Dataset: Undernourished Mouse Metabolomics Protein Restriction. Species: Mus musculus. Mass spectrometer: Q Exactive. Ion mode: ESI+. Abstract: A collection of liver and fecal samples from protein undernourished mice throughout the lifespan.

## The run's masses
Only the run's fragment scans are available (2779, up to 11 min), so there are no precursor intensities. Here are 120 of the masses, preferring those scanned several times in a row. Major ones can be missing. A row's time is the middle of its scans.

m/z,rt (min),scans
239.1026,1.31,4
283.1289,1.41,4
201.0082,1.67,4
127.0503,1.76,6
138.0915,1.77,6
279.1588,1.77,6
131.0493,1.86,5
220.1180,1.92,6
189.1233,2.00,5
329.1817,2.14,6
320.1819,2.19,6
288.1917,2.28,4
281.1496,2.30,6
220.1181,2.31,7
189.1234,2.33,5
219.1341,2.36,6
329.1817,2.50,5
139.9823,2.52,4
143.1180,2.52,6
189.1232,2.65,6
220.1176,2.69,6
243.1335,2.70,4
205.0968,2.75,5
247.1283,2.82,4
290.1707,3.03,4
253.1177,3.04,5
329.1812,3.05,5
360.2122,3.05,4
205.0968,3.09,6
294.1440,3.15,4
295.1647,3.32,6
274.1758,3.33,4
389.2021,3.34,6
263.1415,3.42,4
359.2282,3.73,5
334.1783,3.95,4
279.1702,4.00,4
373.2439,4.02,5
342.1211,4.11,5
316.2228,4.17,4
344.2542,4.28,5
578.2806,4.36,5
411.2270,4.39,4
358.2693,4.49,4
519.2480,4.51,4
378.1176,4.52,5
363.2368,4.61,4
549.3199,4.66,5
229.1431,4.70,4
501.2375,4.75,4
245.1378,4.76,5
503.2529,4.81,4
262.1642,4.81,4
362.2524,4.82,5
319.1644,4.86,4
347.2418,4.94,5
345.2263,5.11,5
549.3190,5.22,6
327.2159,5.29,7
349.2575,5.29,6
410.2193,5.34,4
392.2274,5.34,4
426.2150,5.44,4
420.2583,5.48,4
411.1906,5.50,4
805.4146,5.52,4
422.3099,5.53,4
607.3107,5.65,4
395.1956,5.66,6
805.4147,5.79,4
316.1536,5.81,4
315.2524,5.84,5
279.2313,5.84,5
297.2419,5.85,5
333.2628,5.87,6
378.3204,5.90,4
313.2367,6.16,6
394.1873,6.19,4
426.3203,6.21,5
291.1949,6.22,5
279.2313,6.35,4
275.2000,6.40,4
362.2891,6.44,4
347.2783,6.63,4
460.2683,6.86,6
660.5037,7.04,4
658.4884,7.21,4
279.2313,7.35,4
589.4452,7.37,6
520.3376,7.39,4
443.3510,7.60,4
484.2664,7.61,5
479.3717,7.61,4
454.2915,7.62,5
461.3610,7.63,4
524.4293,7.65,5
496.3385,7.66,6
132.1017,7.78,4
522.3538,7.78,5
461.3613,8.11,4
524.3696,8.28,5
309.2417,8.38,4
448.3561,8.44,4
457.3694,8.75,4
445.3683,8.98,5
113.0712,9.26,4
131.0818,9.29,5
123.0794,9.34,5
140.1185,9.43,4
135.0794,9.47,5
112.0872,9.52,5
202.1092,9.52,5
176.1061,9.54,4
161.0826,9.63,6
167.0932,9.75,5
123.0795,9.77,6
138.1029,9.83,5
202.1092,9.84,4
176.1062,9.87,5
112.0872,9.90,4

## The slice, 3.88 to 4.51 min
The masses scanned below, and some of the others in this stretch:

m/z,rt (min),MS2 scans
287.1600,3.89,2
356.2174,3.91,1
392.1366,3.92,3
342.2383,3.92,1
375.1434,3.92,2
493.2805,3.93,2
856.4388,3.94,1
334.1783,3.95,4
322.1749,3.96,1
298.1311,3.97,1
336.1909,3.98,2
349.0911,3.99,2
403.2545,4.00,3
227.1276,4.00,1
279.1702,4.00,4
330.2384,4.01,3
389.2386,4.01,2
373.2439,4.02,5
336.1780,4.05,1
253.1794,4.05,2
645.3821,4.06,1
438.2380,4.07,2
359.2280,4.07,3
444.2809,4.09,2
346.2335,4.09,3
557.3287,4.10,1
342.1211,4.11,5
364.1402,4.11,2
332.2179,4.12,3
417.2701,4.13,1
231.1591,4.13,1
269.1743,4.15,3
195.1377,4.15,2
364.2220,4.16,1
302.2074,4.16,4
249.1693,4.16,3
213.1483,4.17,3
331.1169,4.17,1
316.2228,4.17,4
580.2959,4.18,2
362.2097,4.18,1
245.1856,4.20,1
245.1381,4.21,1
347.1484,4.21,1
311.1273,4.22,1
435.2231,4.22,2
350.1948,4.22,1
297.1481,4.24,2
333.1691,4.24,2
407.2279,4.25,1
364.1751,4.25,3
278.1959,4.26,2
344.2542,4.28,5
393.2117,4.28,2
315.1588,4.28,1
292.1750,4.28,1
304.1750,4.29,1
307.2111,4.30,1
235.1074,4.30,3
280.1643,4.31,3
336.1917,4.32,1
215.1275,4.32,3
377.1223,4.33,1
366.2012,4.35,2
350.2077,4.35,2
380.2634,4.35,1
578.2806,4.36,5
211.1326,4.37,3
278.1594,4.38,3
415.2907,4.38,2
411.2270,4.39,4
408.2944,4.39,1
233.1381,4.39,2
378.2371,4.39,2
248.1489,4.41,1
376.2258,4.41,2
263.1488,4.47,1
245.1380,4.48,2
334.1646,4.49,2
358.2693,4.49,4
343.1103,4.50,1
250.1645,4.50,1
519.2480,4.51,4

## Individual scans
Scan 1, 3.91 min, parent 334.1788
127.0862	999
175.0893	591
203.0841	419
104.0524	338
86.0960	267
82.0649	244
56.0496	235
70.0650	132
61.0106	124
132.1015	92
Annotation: C14H28N3O4S+; most likely C14H27N3O4S as [M+H]+. No structure assigned. Estimated probability 0.97.
Chance of each structure for C14H27N3O4S [M+H]+: Ala-Met-Ile, CCC(C)C(NC(=O)C(CCSC)NC(=O)C(C)N)C(=O)O: 0.25; something else: 0.75
Fragment ions: 56.0496 C3H6N+; 61.0106 C2H5S+; 70.0650 C4H8N+; 82.0649 C5H8N+; 86.0960 C5H12N+; 104.0524 C4H10NS+; 127.0862 C6H11N2O+; 132.1015 C6H14NO2+; 175.0893 C7H15N2OS+; 203.0841 C8H15N2O2S+

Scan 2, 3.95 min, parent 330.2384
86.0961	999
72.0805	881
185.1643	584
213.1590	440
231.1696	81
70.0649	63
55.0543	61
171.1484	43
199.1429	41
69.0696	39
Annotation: Tentatively Val-Val-Ile, CCC(C)C(NC(=O)C(NC(=O)C(N)C(C)C)C(C)C)C(=O)O or a related isomer (C16H31N3O4, [M+H]+). Estimated probability 0.53. Likely class: Polypeptides.
Chance of each structure for C16H31N3O4 [M+H]+: Val-Val-Ile, CCC(C)C(NC(=O)C(NC(=O)C(N)C(C)C)C(C)C)C(=O)O: 0.21; Val-Ile-Val, CCC(C)C(NC(=O)C(N)C(C)C)C(=O)NC(C(=O)O)C(C)C: 0.13; something else: 0.66
Fragment ions: 55.0543 C4H7+; 70.0649 C4H8N+; 72.0805 C4H10N+; 86.0961 C5H12N+; 171.1484 C9H19N2O+; 185.1643 C10H21N2O+; 199.1429 C10H19N2O2+; 213.1590 C11H21N2O2+; 231.1696 C11H23N2O3+

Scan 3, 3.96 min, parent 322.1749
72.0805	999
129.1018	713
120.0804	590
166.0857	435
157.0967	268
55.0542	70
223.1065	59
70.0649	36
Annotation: Tentatively Val-Gly-Phe, CC(C)C(N)C(=O)NCC(=O)NC(Cc1ccccc1)C(=O)O or a related isomer (C16H23N3O4, [M+H]+). Estimated probability 0.68.
Fragment ions: 55.0542 C4H7+; 72.0805 C4H10N+; 120.0804 C8H10N+; 129.1018 C6H13N2O+; 157.0967 C7H13N2O2+; 166.0857 C9H12NO2+; 223.1065 C11H15N2O3+

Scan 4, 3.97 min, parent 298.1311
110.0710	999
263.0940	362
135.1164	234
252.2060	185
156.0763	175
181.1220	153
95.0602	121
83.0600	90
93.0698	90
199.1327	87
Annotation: Ion formula probably C11H24NO6S+. Another ion of the same compound would help confirm this. Some main peaks are unassigned, so the spectrum may be mixed.

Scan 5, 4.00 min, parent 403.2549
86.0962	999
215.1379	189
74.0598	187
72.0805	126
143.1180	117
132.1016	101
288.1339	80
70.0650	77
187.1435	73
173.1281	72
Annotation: C18H35N4O6+; most likely C18H34N4O6 as [M+H]+. No structure assigned. Estimated probability 0.95.
Fragment ions: 70.0650 C4H8N+; 72.0805 C4H10N+; 74.0598 C3H8NO+; 86.0962 C5H12N+; 132.1016 C6H14NO2+; 143.1180 C7H15N2O+; 173.1281 C8H17N2O2+; 187.1435 C9H19N2O2+; 215.1379 C10H19N2O3+

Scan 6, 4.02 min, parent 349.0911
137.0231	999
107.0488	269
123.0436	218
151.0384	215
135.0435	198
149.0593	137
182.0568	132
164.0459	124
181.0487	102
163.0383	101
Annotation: C17H17O8+; most likely C17H16O8 as [M+H]+. No structure assigned. Estimated probability 0.95.
Chance of each structure for C17H16O8 [M+H]+: COc1cc(C(=O)O)ccc1OC(CO)C(=O)c1ccc(O)c(O)c1 (in silico): 0.10; crassifogenin C, O=C(c1ccc(O)c(O)c1)C(O)CC1(c2ccc(O)c(O)c2)OC1O: 0.05; something else: 0.85
Fragment ions: 107.0488 C7H7O+; 123.0436 C7H7O2+; 135.0435 C8H7O2+; 137.0231 C7H5O3+; 149.0593 C9H9O2+; 151.0384 C8H7O3+; 163.0383 C9H7O3+; 164.0459 C9H8O3+•; 181.0487 C9H9O4+; 182.0568 C9H10O4+•

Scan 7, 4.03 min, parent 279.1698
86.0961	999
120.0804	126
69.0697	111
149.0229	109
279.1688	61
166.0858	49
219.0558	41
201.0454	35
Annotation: C15H23N2O3+; most likely C15H22N2O3 as [M+H]+. No structure assigned. Estimated probability 0.99. Likely class: Carboxylic acids and derivatives.
Chance of each structure for C15H22N2O3 [M+H]+: H-Ile-Phe, CCC(C)C(N)C(=O)NC(Cc1ccccc1)C(=O)O: 0.17; H-Leu-Phe-OH, CC(C)CC(N)C(=O)NC(Cc1ccccc1)C(=O)O: 0.06; something else: 0.77
Fragment ions: 69.0697 C5H9+; 86.0961 C5H12N+; 120.0804 C8H10N+; 149.0229 C8H5O3+; 166.0858 C9H12NO2+; 279.1688 C15H23N2O3+ (precursor)

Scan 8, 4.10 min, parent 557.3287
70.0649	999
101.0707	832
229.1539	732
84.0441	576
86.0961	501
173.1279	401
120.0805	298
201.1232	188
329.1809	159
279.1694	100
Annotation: C25H45N6O8+; most likely C25H44N6O8 as [M+H]+. No structure assigned. Estimated probability 0.90.
Fragment ions: 70.0649 C4H8N+; 84.0441 C4H6NO+; 86.0961 C5H12N+; 101.0707 C4H9N2O+; 120.0805 C8H10N+; 173.1279 C8H17N2O2+; 201.1232 C9H17N2O3+; 229.1539 C11H21N2O3+; 279.1694 C15H23N2O3+; 329.1809 C14H25N4O5+

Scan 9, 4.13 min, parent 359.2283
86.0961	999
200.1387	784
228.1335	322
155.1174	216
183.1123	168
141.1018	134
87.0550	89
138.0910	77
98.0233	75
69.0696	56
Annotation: Tentatively Asn-Leu-Ile, CCC(C)C(NC(=O)C(CC(C)C)NC(=O)C(N)CC(N)=O)C(=O)O or a related isomer (C16H30N4O5, [M+H]+). Estimated probability 0.52.
Fragment ions: 69.0696 C5H9+; 86.0961 C5H12N+; 87.0550 C3H7N2O+; 98.0233 C4H4NO2+; 138.0910 C8H12NO+; 141.1018 C7H13N2O+; 155.1174 C8H15N2O+; 183.1123 C9H15N2O2+; 200.1387 C9H18N3O2+; 228.1335 C10H18N3O3+

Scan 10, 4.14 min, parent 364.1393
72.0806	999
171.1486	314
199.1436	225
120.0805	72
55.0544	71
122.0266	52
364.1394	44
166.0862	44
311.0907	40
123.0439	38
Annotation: Ion formula probably C15H26NO7S+. A better scan would help confirm this. Estimated probability 0.71.
Chance of each structure for C15H25NO7S [M+H]+: NC(CSC(CC(=O)CCCCCCCC(=O)O)C(=O)O)C(=O)O (in silico): 0.11; something else: 0.89
Fragment ions: 55.0544 C4H7+; 72.0806 C4H10N+; 120.0805 C8H10N+; 122.0266 C3H8NO2S+; 166.0862 C9H12NO2+; 364.1394 C15H26NO7S+ (precursor)

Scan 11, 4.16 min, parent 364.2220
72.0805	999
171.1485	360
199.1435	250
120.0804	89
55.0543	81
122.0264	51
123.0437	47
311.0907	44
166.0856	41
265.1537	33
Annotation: Likely Val-Val-Phe, CC(C)C(N)C(=O)NC(C(=O)NC(Cc1ccccc1)C(=O)O)C(C)C or a close isomer (C19H29N3O4, [M+H]+). Estimated probability 0.74.
Fragment ions: 55.0543 C4H7+; 72.0805 C4H10N+; 120.0804 C8H10N+; 123.0437 C7H7O2+; 166.0856 C9H12NO2+; 171.1485 C9H19N2O+; 199.1435 C10H19N2O2+

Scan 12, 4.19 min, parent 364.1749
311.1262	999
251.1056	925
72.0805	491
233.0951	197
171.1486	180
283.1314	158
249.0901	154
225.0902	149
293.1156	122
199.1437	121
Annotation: Ion formula C19H26NO6+; adduct and structure open. Estimated probability 0.96.
Fragment ions: 233.0951 C17H13O+; 249.0901 C17H13O2+; 251.1056 C17H15O2+; 283.1314 C18H19O3+; 293.1156 C19H17O3+; 311.1262 C19H19O4+

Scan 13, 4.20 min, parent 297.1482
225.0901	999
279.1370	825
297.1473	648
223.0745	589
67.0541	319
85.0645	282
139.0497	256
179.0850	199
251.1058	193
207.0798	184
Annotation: Ion formula C19H21O3+; adduct and structure open. Estimated probability 1.00.
Fragment ions: 67.0541 C5H7+; 85.0645 C5H9O+; 179.0850 C14H11+; 207.0798 C15H11O+; 223.0745 C15H11O2+; 225.0901 C15H13O2+; 251.1058 C17H15O2+; 279.1370 C19H19O2+; 297.1473 C19H21O3+ (precursor)

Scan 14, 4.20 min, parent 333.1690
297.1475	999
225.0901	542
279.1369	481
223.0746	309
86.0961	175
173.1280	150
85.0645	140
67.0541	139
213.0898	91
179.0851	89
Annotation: Mass differences fit 2 H2O to 297.1475, 3 H2O to 279.1369. Low-mass fragments fit 86.0961 C5H12N+, 67.0541 C5H7+. Possible markers: 86.0961 (leucine or isoleucine immonium). Formula: undetermined. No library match.

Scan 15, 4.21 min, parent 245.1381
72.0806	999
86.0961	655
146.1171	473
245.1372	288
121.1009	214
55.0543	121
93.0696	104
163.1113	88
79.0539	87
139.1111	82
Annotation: Low-mass fragments fit 121.1009 C9H13+, 93.0696 C7H9+, 86.0961 C5H12N+, 79.0539 C6H7+, 72.0806 C4H10N+, 55.0543 C4H7+. Possible markers: 86.0961 (leucine or isoleucine immonium). Formula: undetermined. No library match.

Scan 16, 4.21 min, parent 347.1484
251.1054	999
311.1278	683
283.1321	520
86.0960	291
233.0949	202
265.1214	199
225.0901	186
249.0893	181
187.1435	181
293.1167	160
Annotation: Mass differences fit 2 H2O to 311.1278, 3 H2O to 293.1167, CH2O2 + H2O to 283.1321. Low-mass fragments fit 86.0960 C5H12N+. Possible markers: 86.0960 (leucine or isoleucine immonium). Formula: undetermined. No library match.

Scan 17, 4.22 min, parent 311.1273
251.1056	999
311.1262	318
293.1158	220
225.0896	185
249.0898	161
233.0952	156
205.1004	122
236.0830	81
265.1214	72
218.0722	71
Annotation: Ion formula C19H19O4+; adduct and structure open. Estimated probability 1.00.
Fragment ions: 205.1004 C16H13+; 225.0896 C15H13O2+; 233.0952 C17H13O+; 249.0898 C17H13O2+; 251.1056 C17H15O2+; 265.1214 C18H17O2+; 293.1158 C19H17O3+; 311.1262 C19H19O4+ (precursor)

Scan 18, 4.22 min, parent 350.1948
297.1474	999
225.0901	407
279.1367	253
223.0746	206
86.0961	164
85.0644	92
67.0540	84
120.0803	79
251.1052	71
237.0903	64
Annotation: Ion formula probably C19H28NO5+. Another ion of the same compound would help confirm this. Estimated probability 0.74.
Fragment ions: 67.0540 C5H7+; 85.0644 C5H9O+; 237.0903 C16H13O2+; 251.1052 C17H15O2+; 279.1367 C19H19O2+; 297.1474 C19H21O3+

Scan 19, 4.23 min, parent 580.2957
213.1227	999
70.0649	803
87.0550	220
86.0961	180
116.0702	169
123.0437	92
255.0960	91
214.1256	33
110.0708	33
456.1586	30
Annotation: Low-mass fragments fit 116.0702 C5H10NO2+, 87.0550 C3H7N2O+, 86.0961 C5H12N+, 70.0649 C4H8N+. Possible markers: 86.0961 (leucine or isoleucine immonium), 70.0649 (proline immonium). Formula: undetermined. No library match.

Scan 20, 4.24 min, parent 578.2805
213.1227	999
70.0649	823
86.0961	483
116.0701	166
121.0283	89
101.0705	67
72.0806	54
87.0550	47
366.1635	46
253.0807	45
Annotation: Ion formula probably C27H40N5O9+. Estimated probability 0.66.
Fragment ions: 70.0649 C4H8N+; 72.0806 C4H10N+; 86.0961 C5H12N+; 87.0550 C3H7N2O+; 101.0705 C4H9N2O+; 116.0701 C5H10NO2+; 121.0283 C7H5O2+; 213.1227 C10H17N2O3+; 253.0807 C11H13N2O5+; 366.1635 C17H24N3O6+

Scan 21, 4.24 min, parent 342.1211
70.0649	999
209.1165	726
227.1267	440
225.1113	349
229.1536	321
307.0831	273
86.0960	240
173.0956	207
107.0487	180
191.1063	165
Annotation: Ion formula probably C12H24NO8S+. Estimated probability 0.59.
Fragment ions: 107.0487 C7H7O+; 173.0956 C12H13O+; 307.0831 C12H19O7S+

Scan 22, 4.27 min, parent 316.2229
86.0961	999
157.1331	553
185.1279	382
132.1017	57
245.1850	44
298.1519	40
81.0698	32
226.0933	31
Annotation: C15H30N3O4+; most likely C15H29N3O4 as [M+H]+. No structure assigned. Estimated probability 0.80.
Fragment ions: 86.0961 C5H12N+; 132.1017 C6H14NO2+; 157.1331 C8H17N2O+; 185.1279 C9H17N2O2+; 245.1850 C12H25N2O3+

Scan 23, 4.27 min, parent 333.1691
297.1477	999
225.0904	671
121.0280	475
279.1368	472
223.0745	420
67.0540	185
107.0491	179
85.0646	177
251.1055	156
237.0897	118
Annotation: C19H25O5+; most likely C19H24O5 as [M+H]+. No structure assigned. Estimated probability 0.86.
Fragment ions: 67.0540 C5H7+; 85.0646 C5H9O+; 107.0491 C7H7O+; 121.0280 C7H5O2+; 237.0897 C16H13O2+; 251.1055 C17H15O2+; 279.1368 C19H19O2+; 297.1477 C19H21O3+

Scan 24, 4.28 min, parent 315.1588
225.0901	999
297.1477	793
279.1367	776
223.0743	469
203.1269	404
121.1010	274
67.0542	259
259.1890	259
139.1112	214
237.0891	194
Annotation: The ion is best explained as C19H23O4+.
Fragment ions: 67.0542 C5H7+; 121.1010 C9H13+; 139.1112 C9H15O+; 225.0901 C15H13O2+; 237.0891 C16H13O2+; 279.1367 C19H19O2+; 297.1477 C19H21O3+

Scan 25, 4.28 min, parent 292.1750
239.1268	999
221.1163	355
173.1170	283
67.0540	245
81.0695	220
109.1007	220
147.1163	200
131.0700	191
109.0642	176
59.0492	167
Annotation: C13H26NO6+; most likely C13H22O6 as [M+NH4]+. No structure assigned. Estimated probability 0.92.
Fragment ions: 59.0492 C3H7O+; 67.0540 C5H7+; 81.0695 C6H9+; 109.0642 C7H9O+; 109.1007 C8H13+; 131.0700 C6H11O3+; 147.1163 C11H15+; 173.1170 C9H17O3+; 221.1163 C13H17O3+; 239.1268 C13H19O4+

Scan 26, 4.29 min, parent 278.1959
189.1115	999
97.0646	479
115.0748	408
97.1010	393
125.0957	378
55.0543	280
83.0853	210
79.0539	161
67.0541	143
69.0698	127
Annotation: C13H28NO5+; most likely C13H24O5 as [M+NH4]+. No structure assigned. Estimated probability 0.87.
Chance of each structure for C13H24O5 [M+NH4]+: 9-(4-hydroxybutoxy)-9-oxononanoic acid, O=C(O)CCCCCCCC(=O)OCCCCO: 0.15; something else: 0.85
Fragment ions: 55.0543 C4H7+; 67.0541 C5H7+; 69.0698 C5H9+; 79.0539 C6H7+; 83.0853 C6H11+; 97.0646 C6H9O+; 97.1010 C7H13+; 115.0748 C6H11O2+; 125.0957 C8H13O+; 189.1115 C9H17O4+

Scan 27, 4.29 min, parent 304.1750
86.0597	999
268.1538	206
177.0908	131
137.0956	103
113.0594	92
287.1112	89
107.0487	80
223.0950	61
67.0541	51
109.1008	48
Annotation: C14H26NO6+; most likely C14H25NO6 as [M+H]+. No structure assigned. Estimated probability 0.90.
Chance of each structure for C14H25NO6 [M+H]+: O=C(O)CCCNC(=O)CCCCCCCC(O)C(=O)O (in silico): 0.12; O=C(O)CCCCCCCC(O)C(=O)NCCCC(=O)O (in silico): 0.06; something else: 0.82
Fragment ions: 67.0541 C5H7+; 86.0597 C4H8NO+; 107.0487 C7H7O+; 109.1008 C8H13+; 113.0594 C6H9O2+; 137.0956 C9H13O+; 177.0908 C11H13O2+; 223.0950 C12H15O4+; 268.1538 C14H22NO4+

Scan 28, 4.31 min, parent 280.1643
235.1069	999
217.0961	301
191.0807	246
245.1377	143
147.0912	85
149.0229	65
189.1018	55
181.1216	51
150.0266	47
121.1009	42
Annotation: Ion formula probably C14H22N3O3+. Estimated probability 0.86.
Fragment ions: 121.1009 C9H13+; 147.0912 C9H11N2+; 149.0229 C8H5O3+; 181.1216 C11H17O2+; 189.1018 C11H13N2O+; 191.0807 C10H11N2O2+; 217.0961 C12H13N2O2+; 235.1069 C12H15N2O3+

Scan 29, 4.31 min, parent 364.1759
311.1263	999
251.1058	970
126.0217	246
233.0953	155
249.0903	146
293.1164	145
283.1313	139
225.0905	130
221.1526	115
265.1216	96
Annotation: Ion formula probably C19H26NO6+. Estimated probability 0.54.
Fragment ions: 221.1526 C14H21O2+; 233.0953 C17H13O+; 249.0903 C17H13O2+; 251.1058 C17H15O2+; 265.1216 C18H17O2+; 283.1313 C18H19O3+; 293.1164 C19H17O3+; 311.1263 C19H19O4+

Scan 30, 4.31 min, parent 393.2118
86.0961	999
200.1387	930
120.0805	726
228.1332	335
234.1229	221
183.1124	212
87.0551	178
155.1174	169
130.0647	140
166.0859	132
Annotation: Tentatively Asn-Ile-Phe, CCC(C)C(NC(=O)C(N)CC(N)=O)C(=O)NC(Cc1ccccc1)C(=O)O or a related isomer (C19H28N4O5, [M+H]+). Estimated probability 0.52.
Chance of each structure for C19H28N4O5 [M+H]+: Asn-Ile-Phe, CCC(C)C(NC(=O)C(N)CC(N)=O)C(=O)NC(Cc1ccccc1)C(=O)O: 0.09; Asn-Leu-Phe, CC(C)CC(NC(=O)C(N)CC(N)=O)C(=O)NC(Cc1ccccc1)C(=O)O: 0.08; something else: 0.83
Fragment ions: 86.0961 C5H12N+; 87.0551 C3H7N2O+; 120.0805 C8H10N+; 130.0647 C9H8N+; 155.1174 C8H15N2O+; 166.0859 C9H12NO2+; 183.1124 C9H15N2O2+; 200.1387 C9H18N3O2+; 228.1332 C10H18N3O3+; 234.1229 C12H16N3O2+

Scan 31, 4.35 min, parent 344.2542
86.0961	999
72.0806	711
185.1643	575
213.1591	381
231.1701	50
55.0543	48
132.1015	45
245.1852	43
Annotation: C17H34N3O4+; most likely C17H33N3O4 as [M+H]+. No structure assigned. Estimated probability 0.99.
Chance of each structure for C17H33N3O4 [M+H]+: Val-Ile-Ile, CCC(C)C(NC(=O)C(NC(=O)C(N)C(C)C)C(C)CC)C(=O)O: 0.06; Val-Ile-Leu, CCC(C)C(NC(=O)C(N)C(C)C)C(=O)NC(CC(C)C)C(=O)O: 0.04; Val-Leu-Ile, CCC(C)C(NC(=O)C(CC(C)C)NC(=O)C(N)C(C)C)C(=O)O: 0.03; something else: 0.87
Fragment ions: 55.0543 C4H7+; 72.0806 C4H10N+; 86.0961 C5H12N+; 132.1015 C6H14NO2+; 185.1643 C10H21N2O+; 213.1591 C11H21N2O2+; 231.1701 C11H23N2O3+; 245.1852 C12H25N2O3+

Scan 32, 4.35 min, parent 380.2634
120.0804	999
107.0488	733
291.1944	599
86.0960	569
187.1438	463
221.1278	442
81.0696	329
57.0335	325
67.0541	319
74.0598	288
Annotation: Ion formula C18H38NO7+; adduct and structure open. Estimated probability 0.92.
Fragment ions: 57.0335 C3H5O+; 67.0541 C5H7+; 81.0696 C6H9+; 107.0488 C7H7O+; 291.1944 C18H27O3+

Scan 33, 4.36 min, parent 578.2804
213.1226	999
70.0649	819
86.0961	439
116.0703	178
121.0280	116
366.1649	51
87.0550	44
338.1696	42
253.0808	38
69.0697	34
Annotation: Ion formula probably C27H40N5O9+. Estimated probability 0.66.
Fragment ions: 70.0649 C4H8N+; 86.0961 C5H12N+; 87.0550 C3H7N2O+; 116.0703 C5H10NO2+; 121.0280 C7H5O2+; 213.1226 C10H17N2O3+; 338.1696 C16H24N3O5+; 366.1649 C17H24N3O6+

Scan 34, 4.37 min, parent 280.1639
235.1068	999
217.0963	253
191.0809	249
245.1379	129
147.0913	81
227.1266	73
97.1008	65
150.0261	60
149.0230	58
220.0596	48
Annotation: Ion formula probably C14H22N3O3+. Estimated probability 0.86.
Fragment ions: 97.1008 C7H13+; 147.0913 C9H11N2+; 149.0230 C8H5O3+; 191.0809 C10H11N2O2+; 217.0963 C12H13N2O2+; 235.1068 C12H15N2O3+

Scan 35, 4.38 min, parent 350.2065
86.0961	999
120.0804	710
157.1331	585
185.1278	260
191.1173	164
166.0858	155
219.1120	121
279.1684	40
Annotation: Tentatively Ala-Leu-Phe, CC(C)CC(NC(=O)C(C)N)C(=O)NC(Cc1ccccc1)C(=O)O or a related isomer (C18H27N3O4, [M+H]+). Estimated probability 0.53.
Chance of each structure for C18H27N3O4 [M+H]+: Ala-Leu-Phe, CC(C)CC(NC(=O)C(C)N)C(=O)NC(Cc1ccccc1)C(=O)O: 0.40; Ala-Ile-Phe, CCC(C)C(NC(=O)C(C)N)C(=O)NC(Cc1ccccc1)C(=O)O: 0.04; Ala-Phe-Leu, CC(C)CC(NC(=O)C(Cc1ccccc1)NC(=O)C(C)N)C(=O)O: 0.03; something else: 0.53
Fragment ions: 86.0961 C5H12N+; 120.0804 C8H10N+; 157.1331 C8H17N2O+; 166.0858 C9H12NO2+; 185.1278 C9H17N2O2+; 191.1173 C11H15N2O+; 219.1120 C12H15N2O2+

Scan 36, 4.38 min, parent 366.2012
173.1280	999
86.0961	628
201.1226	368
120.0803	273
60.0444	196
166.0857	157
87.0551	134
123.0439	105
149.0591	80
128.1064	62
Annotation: Tentatively Ser-Leu-Phe, CC(C)CC(NC(=O)C(N)CO)C(=O)NC(Cc1ccccc1)C(=O)O or a related isomer (C18H27N3O5, [M+H]+). Estimated probability 0.53.
Chance of each structure for C18H27N3O5 [M+H]+: Ser-Leu-Phe, CC(C)CC(NC(=O)C(N)CO)C(=O)NC(Cc1ccccc1)C(=O)O: 0.26; Ser-Ile-Phe, CCC(C)C(NC(=O)C(N)CO)C(=O)NC(Cc1ccccc1)C(=O)O: 0.07; something else: 0.67
Fragment ions: 60.0444 C2H6NO+; 86.0961 C5H12N+; 87.0551 C3H7N2O+; 120.0803 C8H10N+; 123.0439 C7H7O2+; 128.1064 C7H14NO+; 149.0591 C9H9O2+; 166.0857 C9H12NO2+; 173.1280 C8H17N2O2+; 201.1226 C9H17N2O3+

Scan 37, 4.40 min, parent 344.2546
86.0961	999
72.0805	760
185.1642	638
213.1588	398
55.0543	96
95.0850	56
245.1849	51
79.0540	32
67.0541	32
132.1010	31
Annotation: C17H34N3O4+; most likely C17H33N3O4 as [M+H]+. No structure assigned. Estimated probability 0.98.
Chance of each structure for C17H33N3O4 [M+H]+: Val-Ile-Ile, CCC(C)C(NC(=O)C(NC(=O)C(N)C(C)C)C(C)CC)C(=O)O: 0.06; Val-Ile-Leu, CCC(C)C(NC(=O)C(N)C(C)C)C(=O)NC(CC(C)C)C(=O)O: 0.04; Val-Leu-Ile, CCC(C)C(NC(=O)C(CC(C)C)NC(=O)C(N)C(C)C)C(=O)O: 0.03; something else: 0.87
Fragment ions: 55.0543 C4H7+; 72.0805 C4H10N+; 86.0961 C5H12N+; 95.0850 C7H11+; 185.1642 C10H21N2O+; 213.1588 C11H21N2O2+; 245.1849 C12H25N2O3+

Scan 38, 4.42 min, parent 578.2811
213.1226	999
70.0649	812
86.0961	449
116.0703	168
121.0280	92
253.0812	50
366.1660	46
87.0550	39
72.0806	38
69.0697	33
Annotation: Ion formula probably C27H40N5O9+. Estimated probability 0.66.
Fragment ions: 70.0649 C4H8N+; 86.0961 C5H12N+; 116.0703 C5H10NO2+; 121.0280 C7H5O2+; 213.1226 C10H17N2O3+; 253.0812 C11H13N2O5+; 366.1660 C17H24N3O6+

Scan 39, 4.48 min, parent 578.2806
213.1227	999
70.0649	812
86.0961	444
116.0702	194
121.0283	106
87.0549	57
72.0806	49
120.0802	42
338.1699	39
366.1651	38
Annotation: Ion formula probably C27H40N5O9+. Estimated probability 0.66.
Fragment ions: 70.0649 C4H8N+; 72.0806 C4H10N+; 86.0961 C5H12N+; 87.0549 C3H7N2O+; 116.0702 C5H10NO2+; 120.0802 C8H10N+; 121.0283 C7H5O2+; 213.1227 C10H17N2O3+

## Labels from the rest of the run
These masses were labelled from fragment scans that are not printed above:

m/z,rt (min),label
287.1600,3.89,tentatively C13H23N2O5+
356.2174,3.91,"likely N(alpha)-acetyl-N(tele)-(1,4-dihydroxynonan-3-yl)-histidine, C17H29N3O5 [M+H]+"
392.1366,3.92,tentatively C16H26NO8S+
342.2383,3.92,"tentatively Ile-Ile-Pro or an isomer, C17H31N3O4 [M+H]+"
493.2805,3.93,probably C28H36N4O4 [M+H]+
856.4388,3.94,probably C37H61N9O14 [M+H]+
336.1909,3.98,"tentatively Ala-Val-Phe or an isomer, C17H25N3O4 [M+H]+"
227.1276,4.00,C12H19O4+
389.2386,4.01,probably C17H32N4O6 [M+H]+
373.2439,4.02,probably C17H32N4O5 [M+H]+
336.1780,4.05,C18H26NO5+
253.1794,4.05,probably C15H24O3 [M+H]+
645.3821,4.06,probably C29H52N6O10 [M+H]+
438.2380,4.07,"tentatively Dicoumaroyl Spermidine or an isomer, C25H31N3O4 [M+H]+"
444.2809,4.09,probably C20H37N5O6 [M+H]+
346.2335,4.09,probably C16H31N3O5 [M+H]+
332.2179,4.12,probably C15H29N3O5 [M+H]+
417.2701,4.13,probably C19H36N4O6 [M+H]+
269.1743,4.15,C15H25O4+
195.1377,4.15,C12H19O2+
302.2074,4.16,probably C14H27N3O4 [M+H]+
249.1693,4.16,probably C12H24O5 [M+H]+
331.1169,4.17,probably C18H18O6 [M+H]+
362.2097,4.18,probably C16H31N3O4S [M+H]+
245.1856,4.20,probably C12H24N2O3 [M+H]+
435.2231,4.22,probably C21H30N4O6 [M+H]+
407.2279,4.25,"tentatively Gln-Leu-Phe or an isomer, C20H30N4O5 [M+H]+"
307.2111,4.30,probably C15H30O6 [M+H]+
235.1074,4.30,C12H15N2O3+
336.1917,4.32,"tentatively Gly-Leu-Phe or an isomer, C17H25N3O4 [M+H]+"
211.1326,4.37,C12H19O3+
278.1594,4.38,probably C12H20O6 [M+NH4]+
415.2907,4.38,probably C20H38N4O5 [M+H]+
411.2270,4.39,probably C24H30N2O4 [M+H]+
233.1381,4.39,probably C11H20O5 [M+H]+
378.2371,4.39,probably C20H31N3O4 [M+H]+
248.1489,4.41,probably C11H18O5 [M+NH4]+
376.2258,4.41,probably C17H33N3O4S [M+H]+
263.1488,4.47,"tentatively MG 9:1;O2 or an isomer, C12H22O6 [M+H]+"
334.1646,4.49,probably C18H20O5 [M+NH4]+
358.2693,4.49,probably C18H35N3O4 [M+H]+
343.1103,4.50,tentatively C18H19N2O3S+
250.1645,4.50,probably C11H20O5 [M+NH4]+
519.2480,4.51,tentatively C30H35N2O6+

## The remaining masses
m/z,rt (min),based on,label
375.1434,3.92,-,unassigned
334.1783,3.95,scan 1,probably C14H27N3O4S [M+H]+
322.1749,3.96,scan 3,"tentatively Val-Gly-Phe or an isomer, C16H23N3O4 [M+H]+"
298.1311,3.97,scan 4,tentatively C11H24NO6S+ (the spectrum may be mixed)
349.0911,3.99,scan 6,probably C17H16O8 [M+H]+
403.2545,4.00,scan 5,probably C18H34N4O6 [M+H]+
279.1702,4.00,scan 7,probably C15H22N2O3 [M+H]+
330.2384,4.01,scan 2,"tentatively Val-Val-Ile or an isomer, C16H31N3O4 [M+H]+"
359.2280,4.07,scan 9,"tentatively Asn-Leu-Ile or an isomer, C16H30N4O5 [M+H]+"
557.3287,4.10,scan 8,probably C25H44N6O8 [M+H]+
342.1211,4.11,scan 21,tentatively C12H24NO8S+
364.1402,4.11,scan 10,tentatively C15H26NO7S+
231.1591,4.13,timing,probably [M+H-H2O]+ of the molecule that gives 249.1693 (C12H24O5)
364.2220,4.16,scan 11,"likely Val-Val-Phe or an isomer, C19H29N3O4 [M+H]+"
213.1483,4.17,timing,probably [M+H-2H2O]+ of the molecule that gives 249.1693 (C12H24O5)
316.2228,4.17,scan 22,probably C15H29N3O4 [M+H]+
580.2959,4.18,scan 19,unassigned
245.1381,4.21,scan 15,unassigned
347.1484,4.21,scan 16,unassigned
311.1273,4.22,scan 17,C19H19O4+
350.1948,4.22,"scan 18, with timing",probably [M+NH4]+ of the molecule that gives 333.1691 (C19H24O5)
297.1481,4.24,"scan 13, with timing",probably [M+H-2H2O]+ of the molecule that gives 333.1691 (C19H24O5)
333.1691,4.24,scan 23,probably C19H24O5 [M+H]+
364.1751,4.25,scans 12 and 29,C19H26NO6+
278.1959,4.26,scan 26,probably C13H24O5 [M+NH4]+
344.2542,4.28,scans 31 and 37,probably C17H33N3O4 [M+H]+
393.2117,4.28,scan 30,"tentatively Asn-Ile-Phe or an isomer, C19H28N4O5 [M+H]+"
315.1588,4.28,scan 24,C19H23O4+
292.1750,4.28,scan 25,probably C13H22O6 [M+NH4]+
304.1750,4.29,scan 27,probably C14H25NO6 [M+H]+
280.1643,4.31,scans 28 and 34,tentatively C14H22N3O3+
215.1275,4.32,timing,probably [M+H-H2O]+ of the molecule that gives 233.1381 (C11H20O5)
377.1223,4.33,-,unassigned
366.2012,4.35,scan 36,"tentatively Ser-Leu-Phe or an isomer, C18H27N3O5 [M+H]+"
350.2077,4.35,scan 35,"tentatively Ala-Leu-Phe or an isomer, C18H27N3O4 [M+H]+"
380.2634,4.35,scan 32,C18H38NO7+
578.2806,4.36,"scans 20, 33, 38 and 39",tentatively C27H40N5O9+
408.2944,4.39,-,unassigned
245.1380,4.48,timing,probably [M+H-H2O]+ of the molecule that gives 263.1488 (tentatively MG 9:1;O2 or an isomer)

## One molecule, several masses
- At 4.16 min, 3 masses probably come from one molecule, C12H24O5: 249.1693 [M+H]+, 231.1591 [M+H-H2O]+ and 213.1483 [M+H-2H2O]+.
- At 4.24 min, 3 masses probably come from one molecule, C19H24O5: 333.1691 [M+H]+, 350.1948 [M+NH4]+ and 297.1481 [M+H-2H2O]+.
- At 4.39 min, 2 masses probably come from one molecule, C11H20O5: 233.1381 [M+H]+ and 215.1275 [M+H-H2O]+.
- At 4.47 min, 2 masses probably come from one molecule, tentatively MG 9:1;O2 or an isomer (C12H22O6): 263.1488 [M+H]+ and 245.1380 [M+H-H2O]+.